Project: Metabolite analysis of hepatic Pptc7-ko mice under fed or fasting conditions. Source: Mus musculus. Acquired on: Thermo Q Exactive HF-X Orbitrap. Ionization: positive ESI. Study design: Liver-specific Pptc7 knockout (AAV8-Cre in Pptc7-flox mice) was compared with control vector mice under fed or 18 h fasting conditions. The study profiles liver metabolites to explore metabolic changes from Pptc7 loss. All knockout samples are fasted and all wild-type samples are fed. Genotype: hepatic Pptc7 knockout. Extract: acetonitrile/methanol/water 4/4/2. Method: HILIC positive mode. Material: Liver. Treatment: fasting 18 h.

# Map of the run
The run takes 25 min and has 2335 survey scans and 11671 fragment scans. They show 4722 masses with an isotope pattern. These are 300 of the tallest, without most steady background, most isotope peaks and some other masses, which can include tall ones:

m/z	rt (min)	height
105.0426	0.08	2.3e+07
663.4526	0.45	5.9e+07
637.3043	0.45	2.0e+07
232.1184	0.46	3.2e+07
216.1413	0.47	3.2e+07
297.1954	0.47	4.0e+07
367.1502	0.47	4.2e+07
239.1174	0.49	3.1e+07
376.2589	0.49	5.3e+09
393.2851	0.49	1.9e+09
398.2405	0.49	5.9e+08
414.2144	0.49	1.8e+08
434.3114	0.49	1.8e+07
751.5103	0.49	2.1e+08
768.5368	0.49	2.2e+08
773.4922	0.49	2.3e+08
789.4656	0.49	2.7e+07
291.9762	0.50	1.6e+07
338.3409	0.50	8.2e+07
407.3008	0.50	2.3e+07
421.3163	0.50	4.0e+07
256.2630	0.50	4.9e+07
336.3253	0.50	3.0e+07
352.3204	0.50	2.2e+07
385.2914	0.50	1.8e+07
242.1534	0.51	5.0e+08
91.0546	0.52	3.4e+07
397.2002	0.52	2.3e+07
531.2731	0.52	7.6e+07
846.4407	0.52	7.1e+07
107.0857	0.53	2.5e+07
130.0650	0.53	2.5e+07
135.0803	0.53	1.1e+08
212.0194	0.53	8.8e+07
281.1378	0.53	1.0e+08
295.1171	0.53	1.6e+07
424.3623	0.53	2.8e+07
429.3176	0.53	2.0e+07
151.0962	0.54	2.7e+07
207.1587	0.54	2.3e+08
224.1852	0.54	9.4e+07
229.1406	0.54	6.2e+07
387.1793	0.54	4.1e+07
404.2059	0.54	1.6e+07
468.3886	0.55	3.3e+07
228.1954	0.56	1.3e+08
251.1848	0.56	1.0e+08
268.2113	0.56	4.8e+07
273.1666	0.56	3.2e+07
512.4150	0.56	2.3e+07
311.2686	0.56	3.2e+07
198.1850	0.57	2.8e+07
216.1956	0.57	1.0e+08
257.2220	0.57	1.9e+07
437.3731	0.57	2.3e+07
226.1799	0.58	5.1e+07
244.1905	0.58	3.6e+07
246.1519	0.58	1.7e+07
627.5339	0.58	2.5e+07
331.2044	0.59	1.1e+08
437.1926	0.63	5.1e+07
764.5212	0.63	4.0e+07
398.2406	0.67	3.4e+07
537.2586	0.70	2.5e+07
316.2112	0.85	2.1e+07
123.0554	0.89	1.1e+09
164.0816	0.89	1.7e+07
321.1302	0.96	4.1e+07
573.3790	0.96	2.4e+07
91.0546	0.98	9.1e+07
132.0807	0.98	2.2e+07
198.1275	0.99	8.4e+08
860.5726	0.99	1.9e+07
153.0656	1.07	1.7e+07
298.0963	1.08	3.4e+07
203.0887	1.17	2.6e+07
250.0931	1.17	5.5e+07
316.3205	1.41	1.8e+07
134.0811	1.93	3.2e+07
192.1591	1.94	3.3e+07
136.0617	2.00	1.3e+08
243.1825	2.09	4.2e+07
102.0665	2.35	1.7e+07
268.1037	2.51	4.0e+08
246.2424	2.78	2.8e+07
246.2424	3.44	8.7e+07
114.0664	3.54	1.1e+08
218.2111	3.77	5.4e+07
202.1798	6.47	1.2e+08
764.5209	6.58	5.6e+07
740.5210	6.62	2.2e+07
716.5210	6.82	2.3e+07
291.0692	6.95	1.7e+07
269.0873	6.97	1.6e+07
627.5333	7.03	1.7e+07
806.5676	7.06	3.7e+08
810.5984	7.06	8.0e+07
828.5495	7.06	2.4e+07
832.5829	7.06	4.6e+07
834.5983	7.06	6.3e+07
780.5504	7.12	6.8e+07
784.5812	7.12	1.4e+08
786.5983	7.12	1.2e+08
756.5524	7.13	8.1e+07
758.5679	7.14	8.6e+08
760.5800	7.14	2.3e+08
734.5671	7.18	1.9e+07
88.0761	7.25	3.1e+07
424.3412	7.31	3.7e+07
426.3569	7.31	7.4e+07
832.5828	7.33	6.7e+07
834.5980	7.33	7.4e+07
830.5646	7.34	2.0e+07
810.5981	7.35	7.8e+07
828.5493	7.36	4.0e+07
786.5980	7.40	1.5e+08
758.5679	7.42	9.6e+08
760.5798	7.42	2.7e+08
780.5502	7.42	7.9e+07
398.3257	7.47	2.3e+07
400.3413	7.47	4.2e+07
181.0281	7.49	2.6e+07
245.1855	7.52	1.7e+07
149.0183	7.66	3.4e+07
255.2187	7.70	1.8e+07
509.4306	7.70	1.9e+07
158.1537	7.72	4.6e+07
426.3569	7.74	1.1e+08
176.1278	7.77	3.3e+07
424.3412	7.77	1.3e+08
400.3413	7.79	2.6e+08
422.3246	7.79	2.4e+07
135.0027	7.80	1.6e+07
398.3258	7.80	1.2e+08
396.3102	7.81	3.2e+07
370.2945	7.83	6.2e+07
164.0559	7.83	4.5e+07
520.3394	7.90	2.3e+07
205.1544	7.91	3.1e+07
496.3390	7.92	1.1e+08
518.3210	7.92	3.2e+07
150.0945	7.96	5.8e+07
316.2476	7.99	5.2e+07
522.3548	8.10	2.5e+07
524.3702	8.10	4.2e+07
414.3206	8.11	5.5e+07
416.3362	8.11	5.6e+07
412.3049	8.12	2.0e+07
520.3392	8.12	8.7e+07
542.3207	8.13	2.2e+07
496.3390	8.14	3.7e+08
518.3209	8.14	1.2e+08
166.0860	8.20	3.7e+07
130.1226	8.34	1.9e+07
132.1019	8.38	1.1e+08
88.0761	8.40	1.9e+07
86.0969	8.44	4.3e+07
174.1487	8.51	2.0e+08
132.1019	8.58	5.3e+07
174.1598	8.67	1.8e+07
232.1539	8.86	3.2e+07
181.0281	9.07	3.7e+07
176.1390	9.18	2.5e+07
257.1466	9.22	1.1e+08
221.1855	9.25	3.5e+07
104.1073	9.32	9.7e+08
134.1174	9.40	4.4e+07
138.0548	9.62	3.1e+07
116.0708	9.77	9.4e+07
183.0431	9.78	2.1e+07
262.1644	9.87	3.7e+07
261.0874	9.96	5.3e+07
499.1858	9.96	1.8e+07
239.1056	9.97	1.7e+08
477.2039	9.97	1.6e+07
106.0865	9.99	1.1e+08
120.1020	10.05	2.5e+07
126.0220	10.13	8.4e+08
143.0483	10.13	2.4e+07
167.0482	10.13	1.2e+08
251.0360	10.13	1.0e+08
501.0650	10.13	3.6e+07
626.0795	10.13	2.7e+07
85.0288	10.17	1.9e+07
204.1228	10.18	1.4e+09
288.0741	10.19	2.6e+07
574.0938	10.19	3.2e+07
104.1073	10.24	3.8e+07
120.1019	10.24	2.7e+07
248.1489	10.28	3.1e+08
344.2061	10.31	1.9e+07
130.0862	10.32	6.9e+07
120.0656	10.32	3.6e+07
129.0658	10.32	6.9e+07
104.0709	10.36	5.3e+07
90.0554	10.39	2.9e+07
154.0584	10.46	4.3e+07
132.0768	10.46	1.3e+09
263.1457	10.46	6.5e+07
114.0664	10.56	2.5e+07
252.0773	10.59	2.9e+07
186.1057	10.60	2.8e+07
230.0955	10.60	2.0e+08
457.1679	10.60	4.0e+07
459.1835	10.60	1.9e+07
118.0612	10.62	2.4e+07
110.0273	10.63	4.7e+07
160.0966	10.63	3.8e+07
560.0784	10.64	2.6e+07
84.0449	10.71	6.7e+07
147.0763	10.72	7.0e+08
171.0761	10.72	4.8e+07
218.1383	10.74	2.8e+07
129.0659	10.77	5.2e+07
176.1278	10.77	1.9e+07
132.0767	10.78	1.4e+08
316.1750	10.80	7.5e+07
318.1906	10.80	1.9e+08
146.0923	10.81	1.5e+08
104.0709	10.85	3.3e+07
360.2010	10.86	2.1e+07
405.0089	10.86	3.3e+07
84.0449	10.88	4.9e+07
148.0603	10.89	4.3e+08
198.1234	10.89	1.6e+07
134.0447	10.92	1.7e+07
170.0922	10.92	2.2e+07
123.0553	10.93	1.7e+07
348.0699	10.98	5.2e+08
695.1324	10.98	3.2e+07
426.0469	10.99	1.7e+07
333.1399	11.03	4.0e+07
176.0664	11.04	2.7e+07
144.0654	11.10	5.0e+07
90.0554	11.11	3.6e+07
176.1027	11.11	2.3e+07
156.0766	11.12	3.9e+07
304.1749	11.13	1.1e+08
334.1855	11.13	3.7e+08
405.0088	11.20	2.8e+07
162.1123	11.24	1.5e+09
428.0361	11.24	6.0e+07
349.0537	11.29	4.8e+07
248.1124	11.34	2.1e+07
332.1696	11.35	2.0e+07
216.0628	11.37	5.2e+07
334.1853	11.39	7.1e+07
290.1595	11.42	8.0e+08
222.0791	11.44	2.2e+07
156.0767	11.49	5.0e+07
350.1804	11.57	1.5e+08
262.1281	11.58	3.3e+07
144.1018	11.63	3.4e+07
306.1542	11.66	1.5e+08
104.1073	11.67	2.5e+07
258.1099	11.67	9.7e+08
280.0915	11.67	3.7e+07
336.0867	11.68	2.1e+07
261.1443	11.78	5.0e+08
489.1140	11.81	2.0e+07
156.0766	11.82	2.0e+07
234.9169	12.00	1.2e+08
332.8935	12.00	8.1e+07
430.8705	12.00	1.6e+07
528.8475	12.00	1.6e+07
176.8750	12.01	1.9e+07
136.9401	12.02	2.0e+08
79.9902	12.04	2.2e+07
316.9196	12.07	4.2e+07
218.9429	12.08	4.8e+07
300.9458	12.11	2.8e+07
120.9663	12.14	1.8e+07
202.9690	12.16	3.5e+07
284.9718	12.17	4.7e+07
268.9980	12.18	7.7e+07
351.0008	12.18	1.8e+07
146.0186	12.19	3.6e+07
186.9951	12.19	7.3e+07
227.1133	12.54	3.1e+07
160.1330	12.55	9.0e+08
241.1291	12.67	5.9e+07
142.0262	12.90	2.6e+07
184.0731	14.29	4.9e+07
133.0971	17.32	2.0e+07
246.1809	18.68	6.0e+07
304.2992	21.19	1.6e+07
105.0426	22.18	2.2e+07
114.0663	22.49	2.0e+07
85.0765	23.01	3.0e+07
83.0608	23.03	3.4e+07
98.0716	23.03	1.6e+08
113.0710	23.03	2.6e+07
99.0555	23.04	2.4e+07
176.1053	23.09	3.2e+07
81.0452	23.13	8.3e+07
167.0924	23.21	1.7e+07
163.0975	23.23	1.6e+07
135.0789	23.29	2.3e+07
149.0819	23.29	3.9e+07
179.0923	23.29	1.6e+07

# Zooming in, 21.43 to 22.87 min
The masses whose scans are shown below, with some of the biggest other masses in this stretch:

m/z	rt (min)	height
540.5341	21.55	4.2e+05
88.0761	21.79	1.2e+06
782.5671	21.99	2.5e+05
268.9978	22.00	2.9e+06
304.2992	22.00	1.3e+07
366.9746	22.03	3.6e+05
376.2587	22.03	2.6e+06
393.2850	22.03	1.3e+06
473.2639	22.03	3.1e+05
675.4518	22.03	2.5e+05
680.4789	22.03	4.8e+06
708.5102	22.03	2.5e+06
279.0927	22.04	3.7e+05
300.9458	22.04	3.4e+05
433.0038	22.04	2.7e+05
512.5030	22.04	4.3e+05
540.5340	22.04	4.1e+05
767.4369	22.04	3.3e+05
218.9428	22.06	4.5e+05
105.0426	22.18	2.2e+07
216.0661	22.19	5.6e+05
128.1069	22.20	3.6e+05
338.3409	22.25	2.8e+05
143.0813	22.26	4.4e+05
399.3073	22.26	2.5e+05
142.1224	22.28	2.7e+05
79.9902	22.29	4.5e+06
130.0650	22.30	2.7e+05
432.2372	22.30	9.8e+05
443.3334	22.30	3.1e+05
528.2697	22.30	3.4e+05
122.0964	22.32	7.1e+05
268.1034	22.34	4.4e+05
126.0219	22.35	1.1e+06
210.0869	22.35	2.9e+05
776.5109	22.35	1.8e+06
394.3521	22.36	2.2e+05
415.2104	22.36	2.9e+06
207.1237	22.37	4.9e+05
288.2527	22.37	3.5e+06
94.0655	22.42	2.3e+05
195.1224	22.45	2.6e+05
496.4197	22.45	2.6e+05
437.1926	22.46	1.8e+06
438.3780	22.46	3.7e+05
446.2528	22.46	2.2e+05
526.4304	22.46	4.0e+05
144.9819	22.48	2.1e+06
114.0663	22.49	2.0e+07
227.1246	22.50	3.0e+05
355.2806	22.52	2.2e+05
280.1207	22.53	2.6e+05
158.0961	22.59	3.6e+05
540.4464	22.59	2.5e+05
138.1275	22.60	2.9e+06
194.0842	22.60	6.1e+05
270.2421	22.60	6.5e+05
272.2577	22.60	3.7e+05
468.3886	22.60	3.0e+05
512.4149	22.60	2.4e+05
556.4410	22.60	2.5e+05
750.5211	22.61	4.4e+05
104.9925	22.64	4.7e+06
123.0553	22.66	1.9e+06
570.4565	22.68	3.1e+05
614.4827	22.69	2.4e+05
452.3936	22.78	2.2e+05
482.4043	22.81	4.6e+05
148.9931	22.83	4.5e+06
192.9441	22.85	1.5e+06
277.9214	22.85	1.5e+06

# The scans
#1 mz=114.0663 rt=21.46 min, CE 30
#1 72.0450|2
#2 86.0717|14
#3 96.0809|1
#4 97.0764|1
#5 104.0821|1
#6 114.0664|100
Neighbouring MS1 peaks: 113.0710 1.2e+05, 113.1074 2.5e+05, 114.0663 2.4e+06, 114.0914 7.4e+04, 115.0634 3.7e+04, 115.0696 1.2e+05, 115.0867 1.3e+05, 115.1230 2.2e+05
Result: Tentatively Creatinine, CN1CC(=O)NC1=N or a related isomer (C4H7N3O, [M+H]+). Likely class: Carboxylic acids and derivatives.
Assigned peaks: 114.0664: C4H8N3O+ precursor; 86.0717: C3H8N3+ (loss of CO); 72.0450: C3H6NO+ (loss of CH2N2)
Candidates, with the chance of each: Creatinine, CN1CC(=O)NC1=N as [M+H]+: 38%; Creatine, CN(CC(=O)O)C(=N)N as [M+H-H2O]+: 7%; not listed: 55%

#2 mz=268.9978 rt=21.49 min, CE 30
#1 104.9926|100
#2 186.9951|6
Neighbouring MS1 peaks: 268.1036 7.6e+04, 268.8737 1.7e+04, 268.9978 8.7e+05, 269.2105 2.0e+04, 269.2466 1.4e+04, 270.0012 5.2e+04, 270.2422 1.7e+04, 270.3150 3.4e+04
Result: Reads as salt cluster ion (C6H9O6Na4+). This scan alone may not settle the call.

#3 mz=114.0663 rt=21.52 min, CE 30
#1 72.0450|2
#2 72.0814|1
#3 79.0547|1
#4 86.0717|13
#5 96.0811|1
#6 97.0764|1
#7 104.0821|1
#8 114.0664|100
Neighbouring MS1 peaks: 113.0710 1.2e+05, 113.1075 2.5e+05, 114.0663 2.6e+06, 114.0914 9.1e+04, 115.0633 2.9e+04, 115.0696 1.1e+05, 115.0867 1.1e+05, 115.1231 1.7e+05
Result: Tentatively Creatinine, CN1CC(=O)NC1=N or a related isomer (C4H7N3O, [M+H]+). Likely class: Carboxylic acids and derivatives.
Assigned peaks: 114.0664: C4H8N3O+ precursor; 86.0717: C3H8N3+ (loss of CO); 72.0450: C3H6NO+ (loss of CH2N2)
Candidates, with the chance of each: Creatinine, CN1CC(=O)NC1=N as [M+H]+: 38%; Creatine, CN(CC(=O)O)C(=N)N as [M+H-H2O]+: 7%; not listed: 55%

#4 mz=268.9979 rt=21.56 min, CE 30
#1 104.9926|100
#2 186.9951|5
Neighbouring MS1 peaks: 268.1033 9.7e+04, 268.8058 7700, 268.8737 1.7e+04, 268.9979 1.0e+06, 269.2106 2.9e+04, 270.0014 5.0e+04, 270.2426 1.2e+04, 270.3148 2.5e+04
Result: Reads as salt cluster ion (C6H9O6Na4+). This scan alone may not settle the call.

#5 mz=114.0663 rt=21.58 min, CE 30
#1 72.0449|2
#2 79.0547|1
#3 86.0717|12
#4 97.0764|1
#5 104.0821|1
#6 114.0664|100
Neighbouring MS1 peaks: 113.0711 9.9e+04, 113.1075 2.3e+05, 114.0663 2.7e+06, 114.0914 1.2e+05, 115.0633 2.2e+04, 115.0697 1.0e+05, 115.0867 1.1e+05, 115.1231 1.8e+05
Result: Tentatively Creatinine, CN1CC(=O)NC1=N or a related isomer (C4H7N3O, [M+H]+).
Assigned peaks: 114.0664: C4H8N3O+ precursor; 86.0717: C3H8N3+ (loss of CO); 72.0449: C3H6NO+ (loss of CH2N2)
Candidates, with the chance of each: Creatinine, CN1CC(=O)NC1=N as [M+H]+: 38%; Creatine, CN(CC(=O)O)C(=N)N as [M+H-H2O]+: 7%; not listed: 55%

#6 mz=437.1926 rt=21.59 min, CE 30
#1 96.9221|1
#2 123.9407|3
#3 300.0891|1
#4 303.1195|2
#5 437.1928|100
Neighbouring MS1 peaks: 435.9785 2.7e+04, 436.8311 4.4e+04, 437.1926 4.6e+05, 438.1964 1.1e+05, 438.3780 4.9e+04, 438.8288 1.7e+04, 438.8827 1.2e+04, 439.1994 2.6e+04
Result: Best ion formula, uncertain: C24H30NaO6+. This scan alone may not settle the call.

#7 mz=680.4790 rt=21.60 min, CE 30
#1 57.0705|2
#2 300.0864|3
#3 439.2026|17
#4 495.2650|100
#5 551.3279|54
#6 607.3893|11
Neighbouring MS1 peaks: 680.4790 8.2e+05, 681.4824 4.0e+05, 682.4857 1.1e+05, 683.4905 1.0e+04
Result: Tentatively Tris(2,4-di-tert-butylphenyl)phosphate, CC(C)(C)c1ccc(OP(=O)(Oc2ccc(C(C)(C)C)cc2C(C)(C)C)Oc2ccc(C(C)(C)C)cc2C(C)(C)C)c(C(C)(C)C)c1 or a related isomer (C42H63O4P, [M+NH4]+).
Assigned peaks: 551.3279: C34H48O4P+; 495.2650: C30H40O4P+; 439.2026: C26H32O4P+
Candidates for C42H63O4P [M+NH4]+, with the chance of each: Tris(2,4-di-tert-butylphenyl)phosphate, CC(C)(C)c1ccc(OP(=O)(Oc2ccc(C(C)(C)C)cc2C(C)(C)C)Oc2ccc(C(C)(C)C)cc2C(C)(C)C)c(C(C)(C)C)c1: 31%; not listed: 69%

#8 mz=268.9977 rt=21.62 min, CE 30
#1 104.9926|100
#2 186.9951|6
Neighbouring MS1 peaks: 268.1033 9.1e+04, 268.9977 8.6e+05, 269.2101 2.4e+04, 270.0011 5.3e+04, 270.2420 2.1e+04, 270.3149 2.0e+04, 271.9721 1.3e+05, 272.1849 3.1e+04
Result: Reads as salt cluster ion (C6H9O6Na4+). This scan alone may not settle the call.

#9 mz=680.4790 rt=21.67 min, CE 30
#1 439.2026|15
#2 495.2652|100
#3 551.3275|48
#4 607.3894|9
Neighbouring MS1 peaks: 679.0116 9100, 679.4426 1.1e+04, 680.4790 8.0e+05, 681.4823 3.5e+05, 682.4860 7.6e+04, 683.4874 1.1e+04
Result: Tentatively Tris(2,4-di-tert-butylphenyl)phosphate, CC(C)(C)c1ccc(OP(=O)(Oc2ccc(C(C)(C)C)cc2C(C)(C)C)Oc2ccc(C(C)(C)C)cc2C(C)(C)C)c(C(C)(C)C)c1 or a related isomer (C42H63O4P, [M+NH4]+).
Assigned peaks: 551.3275: C34H48O4P+; 495.2652: C30H40O4P+; 439.2026: C26H32O4P+
Candidates for C42H63O4P [M+NH4]+, with the chance of each: Tris(2,4-di-tert-butylphenyl)phosphate, CC(C)(C)c1ccc(OP(=O)(Oc2ccc(C(C)(C)C)cc2C(C)(C)C)Oc2ccc(C(C)(C)C)cc2C(C)(C)C)c(C(C)(C)C)c1: 31%; not listed: 69%

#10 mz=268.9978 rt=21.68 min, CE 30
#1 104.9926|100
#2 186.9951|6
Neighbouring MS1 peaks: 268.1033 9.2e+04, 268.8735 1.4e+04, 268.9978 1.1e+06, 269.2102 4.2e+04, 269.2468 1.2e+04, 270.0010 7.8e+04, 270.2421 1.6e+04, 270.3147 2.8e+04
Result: Reads as salt cluster ion (C6H9O6Na4+). This scan alone may not settle the call.

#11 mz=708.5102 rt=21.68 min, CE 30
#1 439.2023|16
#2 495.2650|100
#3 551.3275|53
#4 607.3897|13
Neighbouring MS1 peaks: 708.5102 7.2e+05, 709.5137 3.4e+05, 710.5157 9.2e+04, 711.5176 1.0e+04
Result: Tentative formulas, best first: C44H71NO4P+, score 0.29.

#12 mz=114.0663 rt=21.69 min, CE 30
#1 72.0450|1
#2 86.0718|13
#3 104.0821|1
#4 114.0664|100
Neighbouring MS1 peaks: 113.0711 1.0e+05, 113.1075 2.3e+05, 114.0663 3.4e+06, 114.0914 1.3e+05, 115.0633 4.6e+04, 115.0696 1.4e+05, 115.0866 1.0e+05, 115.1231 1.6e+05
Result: [M+H]+ of C4H7N3O; probably Creatinine, CN1CC(=O)NC1=N or a near isomer.
Assigned peaks: 114.0664: C4H8N3O+ precursor; 86.0718: C3H8N3+ (loss of CO); 72.0450: C3H6NO+ (loss of CH2N2)
Candidates, with the chance of each: Creatinine, CN1CC(=O)NC1=N as [M+H]+: 36%; Creatine, CN(CC(=O)O)C(=N)N as [M+H-H2O]+: 5%; not listed: 59%

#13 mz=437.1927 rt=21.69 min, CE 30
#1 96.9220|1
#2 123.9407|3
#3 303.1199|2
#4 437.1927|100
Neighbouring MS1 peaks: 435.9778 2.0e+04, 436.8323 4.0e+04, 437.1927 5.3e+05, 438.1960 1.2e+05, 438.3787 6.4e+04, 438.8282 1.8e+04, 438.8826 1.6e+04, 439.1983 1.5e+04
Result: Best ion formula, uncertain: C24H30NaO6+. This scan alone may not settle the call.

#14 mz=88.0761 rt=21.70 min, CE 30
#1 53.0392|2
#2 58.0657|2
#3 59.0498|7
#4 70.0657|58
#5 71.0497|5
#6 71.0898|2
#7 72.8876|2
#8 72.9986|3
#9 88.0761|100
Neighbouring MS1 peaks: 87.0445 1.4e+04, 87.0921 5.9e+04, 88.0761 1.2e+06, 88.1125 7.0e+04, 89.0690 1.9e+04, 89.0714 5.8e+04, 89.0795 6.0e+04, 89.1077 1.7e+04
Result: Losses from the precursor: H2O to 70.0657. Low-mass fragments fit 71.0497 C4H7O+, 70.0657 C4H8N+. Commonly read as 70.0657 (proline immonium), though other structures fit.

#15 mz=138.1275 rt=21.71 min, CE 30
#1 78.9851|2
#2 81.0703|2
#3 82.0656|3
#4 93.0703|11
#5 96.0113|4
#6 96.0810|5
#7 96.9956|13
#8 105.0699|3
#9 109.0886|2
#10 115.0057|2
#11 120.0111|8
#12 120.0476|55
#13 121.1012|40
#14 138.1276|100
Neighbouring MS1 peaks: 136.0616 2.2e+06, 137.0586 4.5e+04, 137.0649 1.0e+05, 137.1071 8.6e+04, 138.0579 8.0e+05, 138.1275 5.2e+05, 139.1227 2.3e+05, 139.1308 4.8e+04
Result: Composition C9H16N+; not identified further. The spectrum may be mixed.

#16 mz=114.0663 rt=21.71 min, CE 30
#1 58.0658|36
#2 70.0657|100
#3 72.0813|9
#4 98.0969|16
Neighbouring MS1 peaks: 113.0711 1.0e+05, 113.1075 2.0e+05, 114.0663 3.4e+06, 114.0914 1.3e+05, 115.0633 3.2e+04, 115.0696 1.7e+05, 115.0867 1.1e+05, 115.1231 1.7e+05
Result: Ion C4H8N3O+, likely [M+H]+ of C4H7N3O; structure open.

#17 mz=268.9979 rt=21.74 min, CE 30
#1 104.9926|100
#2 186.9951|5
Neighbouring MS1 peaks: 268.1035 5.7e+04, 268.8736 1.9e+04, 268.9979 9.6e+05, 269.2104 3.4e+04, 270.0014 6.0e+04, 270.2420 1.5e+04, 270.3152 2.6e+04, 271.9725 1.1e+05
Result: Reads as salt cluster ion (C6H9O6Na4+). This scan alone may not settle the call.

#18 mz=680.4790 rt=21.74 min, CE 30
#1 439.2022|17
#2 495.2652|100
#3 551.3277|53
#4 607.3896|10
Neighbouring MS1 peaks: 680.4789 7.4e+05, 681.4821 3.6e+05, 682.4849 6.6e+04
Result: Tentatively Tris(2,4-di-tert-butylphenyl)phosphate, CC(C)(C)c1ccc(OP(=O)(Oc2ccc(C(C)(C)C)cc2C(C)(C)C)Oc2ccc(C(C)(C)C)cc2C(C)(C)C)c(C(C)(C)C)c1 or a related isomer (C42H63O4P, [M+NH4]+). Likely class: Organic phosphoric acids and derivatives.
Assigned peaks: 607.3896: C38H56O4P+ (loss of C4H11N); 551.3277: C34H48O4P+; 495.2652: C30H40O4P+; 439.2022: C26H32O4P+
Candidates for C42H63O4P [M+NH4]+, with the chance of each: Tris(2,4-di-tert-butylphenyl)phosphate, CC(C)(C)c1ccc(OP(=O)(Oc2ccc(C(C)(C)C)cc2C(C)(C)C)Oc2ccc(C(C)(C)C)cc2C(C)(C)C)c(C(C)(C)C)c1: 32%; not listed: 68%

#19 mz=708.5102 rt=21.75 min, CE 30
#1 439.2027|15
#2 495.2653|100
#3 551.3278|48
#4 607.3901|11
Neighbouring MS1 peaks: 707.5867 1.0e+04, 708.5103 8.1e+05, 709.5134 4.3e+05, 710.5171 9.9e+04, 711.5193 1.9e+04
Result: Tentative formulas, best first: C44H71NO4P+, score 0.24.

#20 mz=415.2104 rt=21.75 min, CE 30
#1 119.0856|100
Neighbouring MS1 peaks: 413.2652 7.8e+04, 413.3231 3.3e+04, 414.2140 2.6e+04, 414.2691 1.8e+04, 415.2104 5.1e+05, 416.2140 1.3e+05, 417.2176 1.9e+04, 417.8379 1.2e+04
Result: Best ion formula, uncertain: C24H31O6+.
Assigned peaks: 119.0856: C9H11+

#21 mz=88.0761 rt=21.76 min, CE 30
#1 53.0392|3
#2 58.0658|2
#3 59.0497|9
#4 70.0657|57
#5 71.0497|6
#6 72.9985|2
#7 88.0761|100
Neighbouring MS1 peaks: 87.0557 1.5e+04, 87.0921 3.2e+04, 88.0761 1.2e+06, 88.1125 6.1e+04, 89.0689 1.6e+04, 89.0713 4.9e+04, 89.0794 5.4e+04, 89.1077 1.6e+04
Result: Ion C4H10NO+, likely [M+H]+ of C4H9NO; structure open.
Assigned peaks: 88.0761: C4H10NO+ precursor; 71.0497: C4H7O+ (loss of NH3); 70.0657: C4H8N+ (loss of H2O); 59.0497: C3H7O+ (loss of CH3N); 53.0392: C4H5+ (loss of H2O + NH3)
Candidates for C4H9NO [M+H]+, with the chance of each: 3-aminobut-3-en-2-ol, C=C(N)C(C)O: 12%; 1-aminobut-3-en-1-ol, C=CCC(N)O: 4%; 2-methylazetidin-2-ol, CC1(O)CCN1: 4%; not listed: 80%

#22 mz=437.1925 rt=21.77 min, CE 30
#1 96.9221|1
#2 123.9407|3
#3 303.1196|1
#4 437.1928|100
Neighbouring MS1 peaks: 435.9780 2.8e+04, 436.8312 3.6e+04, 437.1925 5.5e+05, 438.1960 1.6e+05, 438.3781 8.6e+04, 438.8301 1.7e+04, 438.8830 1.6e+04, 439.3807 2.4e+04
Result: Best ion formula, uncertain: C24H30NaO6+. This scan alone may not settle the call.

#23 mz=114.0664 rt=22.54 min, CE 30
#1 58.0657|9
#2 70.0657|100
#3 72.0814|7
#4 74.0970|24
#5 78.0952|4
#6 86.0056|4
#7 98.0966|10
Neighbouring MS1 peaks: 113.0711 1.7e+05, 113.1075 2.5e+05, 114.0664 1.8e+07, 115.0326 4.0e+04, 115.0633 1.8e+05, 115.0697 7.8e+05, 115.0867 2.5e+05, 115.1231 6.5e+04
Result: Composition C4H8N3O+; not identified further. This scan alone may not settle the call.

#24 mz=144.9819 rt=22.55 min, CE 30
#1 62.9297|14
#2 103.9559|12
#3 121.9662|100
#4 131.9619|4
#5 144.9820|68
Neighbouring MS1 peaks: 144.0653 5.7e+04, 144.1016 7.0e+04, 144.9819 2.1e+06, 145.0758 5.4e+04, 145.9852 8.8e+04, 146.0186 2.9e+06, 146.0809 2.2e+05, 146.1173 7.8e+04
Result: Reads as inorganic or metal-containing ion.

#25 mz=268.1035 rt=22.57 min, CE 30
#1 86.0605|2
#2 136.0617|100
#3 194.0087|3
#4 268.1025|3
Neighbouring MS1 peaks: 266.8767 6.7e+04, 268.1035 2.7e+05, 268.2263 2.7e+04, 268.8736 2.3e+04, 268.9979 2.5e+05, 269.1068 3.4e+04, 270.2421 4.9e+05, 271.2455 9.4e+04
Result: [M+H]+ of C10H13N5O4; best candidate, uncertain: Adenosine, Nc1ncnc2c1ncn2C1OC(CO)C(O)C1O. Likely class: Purine nucleosides.
Assigned peaks: 268.1025: C10H14N5O4+ precursor; 136.0617: C5H6N5+
Candidates for C10H13N5O4 [M+H]+, with the chance of each: Adenosine, Nc1ncnc2c1ncn2C1OC(CO)C(O)C1O: 64%; not listed: 36%

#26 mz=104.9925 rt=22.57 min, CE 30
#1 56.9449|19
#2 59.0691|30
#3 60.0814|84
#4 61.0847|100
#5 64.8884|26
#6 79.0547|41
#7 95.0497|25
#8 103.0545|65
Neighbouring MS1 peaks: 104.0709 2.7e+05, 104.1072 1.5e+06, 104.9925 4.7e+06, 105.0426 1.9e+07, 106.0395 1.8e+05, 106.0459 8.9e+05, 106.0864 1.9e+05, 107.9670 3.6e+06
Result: No confident match or formula. The spectrum may be mixed.

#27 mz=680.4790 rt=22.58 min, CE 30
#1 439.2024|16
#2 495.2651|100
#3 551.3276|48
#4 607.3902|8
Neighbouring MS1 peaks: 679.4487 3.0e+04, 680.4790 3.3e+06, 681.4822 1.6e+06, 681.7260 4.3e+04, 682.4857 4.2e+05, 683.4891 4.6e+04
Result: Tentatively Tris(2,4-di-tert-butylphenyl)phosphate, CC(C)(C)c1ccc(OP(=O)(Oc2ccc(C(C)(C)C)cc2C(C)(C)C)Oc2ccc(C(C)(C)C)cc2C(C)(C)C)c(C(C)(C)C)c1 or a related isomer (C42H63O4P, [M+NH4]+). Likely class: Organic phosphoric acids and derivatives.
Assigned peaks: 607.3902: C38H56O4P+ (loss of C4H11N); 551.3276: C34H48O4P+; 495.2651: C30H40O4P+; 439.2024: C26H32O4P+
Candidates for C42H63O4P [M+NH4]+, with the chance of each: Tris(2,4-di-tert-butylphenyl)phosphate, CC(C)(C)c1ccc(OP(=O)(Oc2ccc(C(C)(C)C)cc2C(C)(C)C)Oc2ccc(C(C)(C)C)cc2C(C)(C)C)c(C(C)(C)C)c1: 32%; not listed: 68%

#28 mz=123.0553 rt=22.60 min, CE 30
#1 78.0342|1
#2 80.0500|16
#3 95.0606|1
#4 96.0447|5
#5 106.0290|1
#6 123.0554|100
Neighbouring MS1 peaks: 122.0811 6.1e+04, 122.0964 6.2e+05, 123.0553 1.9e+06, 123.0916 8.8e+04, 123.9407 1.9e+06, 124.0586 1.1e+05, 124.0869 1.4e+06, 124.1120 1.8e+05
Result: [M+H]+ of C6H6N2O; best candidate, uncertain: Nicotinamide, NC(=O)c1cccnc1. Likely class: Pyridines and derivatives.
Assigned peaks: 123.0554: C6H7N2O+ precursor; 106.0290: C6H4NO+ (loss of NH3); 96.0447: C5H6NO+ (loss of HCN); 80.0500: C5H6N+ (loss of HNCO); 78.0342: C5H4N+ (loss of CH3NO)
Candidates for C6H6N2O [M+H]+, with the chance of each: Nicotinamide, NC(=O)c1cccnc1: 64%; not listed: 36%

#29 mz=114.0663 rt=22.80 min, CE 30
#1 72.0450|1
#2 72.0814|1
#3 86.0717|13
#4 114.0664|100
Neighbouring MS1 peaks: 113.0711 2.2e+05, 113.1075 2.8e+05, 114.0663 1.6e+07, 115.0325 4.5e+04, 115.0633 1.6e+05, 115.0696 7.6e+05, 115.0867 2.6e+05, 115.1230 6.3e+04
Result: [M+H]+ of C4H7N3O; best candidate, uncertain: Creatinine, CN1CC(=O)NC1=N.
Assigned peaks: 114.0664: C4H8N3O+ precursor; 86.0717: C3H8N3+ (loss of CO); 72.0450: C3H6NO+ (loss of CH2N2)
Candidates for C4H7N3O [M+H]+, with the chance of each: Creatinine, CN1CC(=O)NC1=N: 59%; not listed: 41%

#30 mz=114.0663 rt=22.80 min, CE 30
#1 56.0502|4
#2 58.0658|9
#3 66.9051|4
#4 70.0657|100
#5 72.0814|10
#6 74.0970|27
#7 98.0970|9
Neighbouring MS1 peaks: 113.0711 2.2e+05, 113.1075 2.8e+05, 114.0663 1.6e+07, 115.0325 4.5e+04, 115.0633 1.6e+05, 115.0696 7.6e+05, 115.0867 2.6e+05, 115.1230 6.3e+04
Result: Best ion formula, uncertain: C4H8N3O+. This scan alone may not settle the call.

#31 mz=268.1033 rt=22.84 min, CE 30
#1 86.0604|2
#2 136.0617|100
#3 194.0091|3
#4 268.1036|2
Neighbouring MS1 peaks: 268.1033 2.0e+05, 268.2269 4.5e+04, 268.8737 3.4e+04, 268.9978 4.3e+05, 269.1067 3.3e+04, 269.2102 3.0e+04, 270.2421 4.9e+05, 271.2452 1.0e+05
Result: [M+H]+ of C10H13N5O4; best candidate, uncertain: Adenosine, Nc1ncnc2c1ncn2C1OC(CO)C(O)C1O. Likely class: Purine nucleosides.
Assigned peaks: 268.1036: C10H14N5O4+ precursor; 136.0617: C5H6N5+
Candidates for C10H13N5O4 [M+H]+, with the chance of each: Adenosine, Nc1ncnc2c1ncn2C1OC(CO)C(O)C1O: 64%; not listed: 36%

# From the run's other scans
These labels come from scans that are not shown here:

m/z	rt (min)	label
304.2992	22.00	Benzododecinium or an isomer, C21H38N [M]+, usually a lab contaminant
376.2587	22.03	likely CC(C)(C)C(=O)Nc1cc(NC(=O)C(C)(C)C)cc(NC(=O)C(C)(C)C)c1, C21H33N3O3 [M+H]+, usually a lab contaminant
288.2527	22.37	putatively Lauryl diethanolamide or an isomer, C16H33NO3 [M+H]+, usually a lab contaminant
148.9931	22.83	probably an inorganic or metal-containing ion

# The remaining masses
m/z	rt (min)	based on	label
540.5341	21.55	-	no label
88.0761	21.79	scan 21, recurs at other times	probably C4H9NO [M+H]+ (perhaps background, or a peak's tail)
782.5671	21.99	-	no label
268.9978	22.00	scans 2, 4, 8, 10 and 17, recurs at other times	probably a salt cluster ion (perhaps background, or a peak's tail)
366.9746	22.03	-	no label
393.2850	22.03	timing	probably [M+NH4]+ of the molecule that gives 376.2587 (C21H33N3O3), usually a lab contaminant
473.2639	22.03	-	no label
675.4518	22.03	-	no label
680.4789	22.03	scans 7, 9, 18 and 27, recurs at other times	tentatively Tris(2,4-di-tert-butylphenyl)phosphate or an isomer, C42H63O4P [M+NH4]+, usually a lab contaminant (perhaps background, or a peak's tail)
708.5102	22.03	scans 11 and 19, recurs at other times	no label (perhaps background, or a peak's tail)
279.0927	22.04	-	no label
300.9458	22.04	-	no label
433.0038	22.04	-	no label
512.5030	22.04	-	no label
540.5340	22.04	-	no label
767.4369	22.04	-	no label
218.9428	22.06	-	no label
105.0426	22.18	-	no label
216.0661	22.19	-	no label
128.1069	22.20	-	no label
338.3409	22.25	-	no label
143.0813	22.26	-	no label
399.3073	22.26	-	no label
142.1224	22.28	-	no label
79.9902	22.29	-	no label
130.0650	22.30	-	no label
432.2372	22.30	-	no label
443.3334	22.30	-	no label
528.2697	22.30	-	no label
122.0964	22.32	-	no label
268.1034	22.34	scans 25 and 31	tentatively Adenosine, C10H13N5O4 [M+H]+
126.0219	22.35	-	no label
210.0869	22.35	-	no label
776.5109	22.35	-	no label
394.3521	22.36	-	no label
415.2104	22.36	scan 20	tentatively C24H31O6+
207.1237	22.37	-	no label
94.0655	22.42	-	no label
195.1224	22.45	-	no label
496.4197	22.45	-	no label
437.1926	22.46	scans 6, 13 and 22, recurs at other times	tentatively C24H30NaO6+ (perhaps background, or a peak's tail)
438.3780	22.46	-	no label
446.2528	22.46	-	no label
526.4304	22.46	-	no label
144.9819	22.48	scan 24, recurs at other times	probably an inorganic or metal-containing ion (perhaps background, or a peak's tail)
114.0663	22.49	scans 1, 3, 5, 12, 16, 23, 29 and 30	likely Creatinine or an isomer, C4H7N3O [M+H]+
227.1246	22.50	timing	probably [2M+H]+ of the molecule that gives 114.0663 (likely Creatinine or an isomer)
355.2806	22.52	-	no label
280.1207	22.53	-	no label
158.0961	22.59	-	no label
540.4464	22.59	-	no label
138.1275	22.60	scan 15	probably C9H16N+ (the spectrum may be mixed)
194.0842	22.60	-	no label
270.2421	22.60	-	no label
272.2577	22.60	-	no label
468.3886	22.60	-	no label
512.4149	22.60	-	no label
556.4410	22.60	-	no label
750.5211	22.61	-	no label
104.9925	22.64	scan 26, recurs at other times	no label (perhaps background, or a peak's tail)
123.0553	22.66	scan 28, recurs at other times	tentatively Nicotinamide, C6H6N2O [M+H]+ (perhaps background, or a peak's tail)
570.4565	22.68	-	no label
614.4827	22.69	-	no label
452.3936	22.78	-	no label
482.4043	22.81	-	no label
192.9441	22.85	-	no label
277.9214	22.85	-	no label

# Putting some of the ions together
- At 22.03 min, 2 masses probably come from one molecule, likely CC(C)(C)C(=O)Nc1cc(NC(=O)C(C)(C)C)cc(NC(=O)C(C)(C)C)c1 (C21H33N3O3), usually a lab contaminant: 376.2587 [M+H]+ and 393.2850 [M+NH4]+.
- At 22.49 min, 2 masses probably come from one molecule, likely Creatinine or an isomer (C4H7N3O): 114.0663 [M+H]+ and 227.1246 [2M+H]+.